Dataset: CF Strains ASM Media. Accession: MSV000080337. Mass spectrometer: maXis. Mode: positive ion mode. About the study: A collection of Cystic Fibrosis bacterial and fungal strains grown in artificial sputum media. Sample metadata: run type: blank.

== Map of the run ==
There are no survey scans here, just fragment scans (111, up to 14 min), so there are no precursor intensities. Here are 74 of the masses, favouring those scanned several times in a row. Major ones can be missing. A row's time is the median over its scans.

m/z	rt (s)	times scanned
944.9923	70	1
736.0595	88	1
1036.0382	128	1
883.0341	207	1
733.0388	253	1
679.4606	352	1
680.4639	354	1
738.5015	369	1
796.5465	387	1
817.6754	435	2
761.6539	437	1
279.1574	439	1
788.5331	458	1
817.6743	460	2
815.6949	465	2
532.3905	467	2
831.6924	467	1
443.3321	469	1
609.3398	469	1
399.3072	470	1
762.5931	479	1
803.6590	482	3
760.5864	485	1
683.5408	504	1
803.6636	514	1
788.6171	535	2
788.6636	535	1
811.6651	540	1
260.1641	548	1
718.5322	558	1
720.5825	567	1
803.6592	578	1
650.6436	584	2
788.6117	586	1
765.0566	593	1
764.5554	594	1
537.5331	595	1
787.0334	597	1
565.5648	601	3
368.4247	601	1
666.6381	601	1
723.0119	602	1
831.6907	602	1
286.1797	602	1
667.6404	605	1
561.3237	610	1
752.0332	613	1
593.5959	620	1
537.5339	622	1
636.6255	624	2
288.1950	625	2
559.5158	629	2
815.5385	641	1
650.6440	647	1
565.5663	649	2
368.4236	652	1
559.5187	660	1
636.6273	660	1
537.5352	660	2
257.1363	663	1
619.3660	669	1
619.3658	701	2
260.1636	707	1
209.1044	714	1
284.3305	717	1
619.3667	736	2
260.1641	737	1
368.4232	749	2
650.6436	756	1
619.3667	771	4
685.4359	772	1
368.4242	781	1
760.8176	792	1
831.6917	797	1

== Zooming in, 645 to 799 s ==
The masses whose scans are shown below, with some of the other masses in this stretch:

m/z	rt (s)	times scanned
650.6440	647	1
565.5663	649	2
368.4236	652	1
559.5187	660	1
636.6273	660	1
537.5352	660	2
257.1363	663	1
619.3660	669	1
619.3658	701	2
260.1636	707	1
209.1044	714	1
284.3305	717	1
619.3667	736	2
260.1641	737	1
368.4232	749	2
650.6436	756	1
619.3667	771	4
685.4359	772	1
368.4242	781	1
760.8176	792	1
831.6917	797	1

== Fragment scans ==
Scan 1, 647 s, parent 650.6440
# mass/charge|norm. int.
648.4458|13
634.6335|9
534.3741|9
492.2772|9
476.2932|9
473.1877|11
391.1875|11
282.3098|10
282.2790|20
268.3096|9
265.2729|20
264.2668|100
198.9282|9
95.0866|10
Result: The fragments point to ceramide: Cer 18:1;O2/24:0, C42H83NO3, [M+H]+. Double-bond positions are not determined.
Peak formulas, by exact mass:
- 95.0866 = C7H11+
- 264.2668 = C18H34N+
- 282.2790 = C18H36NO+

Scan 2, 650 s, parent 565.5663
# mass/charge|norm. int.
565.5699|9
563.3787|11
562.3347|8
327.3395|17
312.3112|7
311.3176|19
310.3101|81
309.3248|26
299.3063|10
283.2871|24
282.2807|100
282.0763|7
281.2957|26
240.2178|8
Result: [M+H]+ of C36H72N2O2; a weak lead is N-[2-(hexadecanoylamino)ethyl]octadecanamide, CCCCCCCCCCCCCCCCCC(=O)NCCNC(=O)CCCCCCCCCCCCCCC or something close to it.
Peak formulas, by exact mass:
- 281.2957 = C18H37N2+
- 282.2807 = C18H36NO+
- 299.3063 = C18H39N2O+
- 309.3248 = C20H41N2+
- 310.3101 = C20H40NO+
- 327.3395 = C20H43N2O+
- 565.5699 = C36H73N2O2+ precursor

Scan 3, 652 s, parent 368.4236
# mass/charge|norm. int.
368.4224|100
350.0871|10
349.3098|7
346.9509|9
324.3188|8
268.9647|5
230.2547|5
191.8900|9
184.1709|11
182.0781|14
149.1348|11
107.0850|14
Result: Best ion formula, uncertain: C25H54N+. A better scan would help confirm this.

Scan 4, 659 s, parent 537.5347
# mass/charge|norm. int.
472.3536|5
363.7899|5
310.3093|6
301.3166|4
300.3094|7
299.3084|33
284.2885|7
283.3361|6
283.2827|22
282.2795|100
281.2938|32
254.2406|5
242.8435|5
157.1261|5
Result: Likely formula C34H68N2O2 ([M+H]+, ion C34H69N2O2+). A better scan would help confirm this.
Chance of each structure for C34H68N2O2 [M+H]+:
- N-[2-(hexadecanoylamino)ethyl]hexadecanamide, CCCCCCCCCCCCCCCC(=O)NCCNC(=O)CCCCCCCCCCCCCCC: 0.15
- 2-hexyl-N-[2-(2-hexyldecanoylamino)ethyl]decanamide, CCCCCCCCC(CCCCCC)C(=O)NCCNC(=O)C(CCCCCC)CCCCCCCC: 0.03
- other: 0.82
Peak formulas, by exact mass:
- 281.2938 = C18H37N2+
- 282.2795 = C18H36NO+
- 283.3361 = C20H43+
- 299.3084 = C18H39N2O+
- 310.3093 = C20H40NO+

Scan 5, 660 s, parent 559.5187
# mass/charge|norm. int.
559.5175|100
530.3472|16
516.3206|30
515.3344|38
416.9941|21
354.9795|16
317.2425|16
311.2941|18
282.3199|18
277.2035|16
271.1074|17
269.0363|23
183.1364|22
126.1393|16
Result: Appears at about the same time as scan 4, and the two masses fit one molecule, C34H68N2O2, as [M+H]+ there and [M+Na]+ here. So this ion is probably C34H68N2NaO2+.

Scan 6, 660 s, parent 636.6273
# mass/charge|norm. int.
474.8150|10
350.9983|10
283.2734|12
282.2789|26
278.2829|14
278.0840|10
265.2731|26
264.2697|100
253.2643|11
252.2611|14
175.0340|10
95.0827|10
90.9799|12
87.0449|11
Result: [M+H]+ of Cer 18:1;O2/23:0, C41H81NO3 (rule-based lipid annotation). Double-bond positions are not determined.
Peak formulas, by exact mass:
- 87.0449 = C4H7O2+
- 264.2697 = C18H34N+
- 278.2829 = C19H36N+
- 282.2789 = C18H36NO+

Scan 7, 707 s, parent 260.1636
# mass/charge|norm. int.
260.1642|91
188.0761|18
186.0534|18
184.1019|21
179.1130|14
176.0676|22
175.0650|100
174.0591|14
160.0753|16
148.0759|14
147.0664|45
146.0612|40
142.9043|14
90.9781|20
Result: The ion is C16H22NO2+. Some main peaks are unassigned, so the spectrum may be mixed.

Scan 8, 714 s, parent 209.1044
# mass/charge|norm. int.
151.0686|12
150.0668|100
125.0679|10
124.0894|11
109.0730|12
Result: Best ion formula, uncertain: C9H13N4O2+. A better scan would help confirm this.
Peak formulas, by exact mass:
- 150.0668 = C7H8N3O+ loss of C2H5NO

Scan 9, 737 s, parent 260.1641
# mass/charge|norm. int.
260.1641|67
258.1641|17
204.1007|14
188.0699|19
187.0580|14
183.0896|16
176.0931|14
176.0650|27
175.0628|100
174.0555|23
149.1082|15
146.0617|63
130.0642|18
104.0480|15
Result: [M+H]+ of C16H21NO2; a weak lead is 2-heptyl-3-hydroxy-4(1H)-Quinolone, CCCCCCCc1nc2ccccc2c(O)c1O or something close to it.

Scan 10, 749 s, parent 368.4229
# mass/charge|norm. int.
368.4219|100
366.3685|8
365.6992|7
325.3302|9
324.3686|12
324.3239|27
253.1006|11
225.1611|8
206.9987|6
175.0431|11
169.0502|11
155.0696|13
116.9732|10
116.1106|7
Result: Best ion formula, uncertain: C25H54N+. A better scan would help confirm this.

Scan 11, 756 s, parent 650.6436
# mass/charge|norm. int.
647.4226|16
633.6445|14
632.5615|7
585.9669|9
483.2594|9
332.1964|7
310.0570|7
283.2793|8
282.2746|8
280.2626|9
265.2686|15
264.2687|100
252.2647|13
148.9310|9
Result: Likely formula C42H83NO3 ([M+H]+, ion C42H84NO3+).
Peak formulas, by exact mass:
- 264.2687 = C18H34N+
- 280.2626 = C18H34NO+

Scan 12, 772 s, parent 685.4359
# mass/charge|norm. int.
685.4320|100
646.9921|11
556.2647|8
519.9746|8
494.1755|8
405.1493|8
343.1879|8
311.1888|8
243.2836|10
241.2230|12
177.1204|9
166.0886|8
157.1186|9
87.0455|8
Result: The ion is C42H63NaO4P+. Another ion of the same compound would help confirm this.

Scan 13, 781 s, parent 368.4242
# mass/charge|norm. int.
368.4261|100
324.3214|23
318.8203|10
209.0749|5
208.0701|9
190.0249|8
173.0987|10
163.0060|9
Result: Best ion formula, uncertain: C25H54N+. A better scan would help confirm this.

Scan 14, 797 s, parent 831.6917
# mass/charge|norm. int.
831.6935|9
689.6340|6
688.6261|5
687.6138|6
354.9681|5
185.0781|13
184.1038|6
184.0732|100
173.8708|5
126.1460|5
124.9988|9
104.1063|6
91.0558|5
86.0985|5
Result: Best ion formula, uncertain: C47H96N2O7P+.
Peak formulas, by exact mass:
- 104.1063 = C5H14NO+
- 184.0732 = C5H15NO4P+
- 688.6261 = C44H82NO4+
- 831.6935 = C47H96N2O7P+ precursor

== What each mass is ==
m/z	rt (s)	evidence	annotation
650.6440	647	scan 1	Cer 18:1;O2/24:0, C42H83NO3 [M+H]+
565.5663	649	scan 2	tentatively N-[2-(hexadecanoylamino)ethyl]octadecanamide or an isomer, C36H72N2O2 [M+H]+, usually a lab contaminant
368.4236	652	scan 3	tentatively C25H54N+
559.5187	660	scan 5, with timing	probably [M+Na]+ of the molecule that gives 537.5352 (C34H68N2O2)
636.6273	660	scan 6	Cer 18:1;O2/23:0, C41H81NO3 [M+H]+
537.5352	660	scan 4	probably C34H68N2O2 [M+H]+
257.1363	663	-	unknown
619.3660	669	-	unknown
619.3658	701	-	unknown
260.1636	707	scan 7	probably C16H22NO2+ (the spectrum may be mixed)
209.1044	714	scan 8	tentatively C9H13N4O2+
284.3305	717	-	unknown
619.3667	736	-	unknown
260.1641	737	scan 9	tentatively 2-heptyl-3-hydroxy-4(1H)-Quinolone or an isomer, C16H21NO2 [M+H]+
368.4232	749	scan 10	tentatively C25H54N+
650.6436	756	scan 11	probably C42H83NO3 [M+H]+
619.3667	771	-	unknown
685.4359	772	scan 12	probably C42H63NaO4P+
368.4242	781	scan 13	tentatively C25H54N+
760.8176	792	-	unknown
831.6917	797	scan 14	tentatively C47H96N2O7P+

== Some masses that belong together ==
- At 660 s, 2 masses probably come from one molecule, C34H68N2O2: 537.5352 [M+H]+ and 559.5187 [M+Na]+.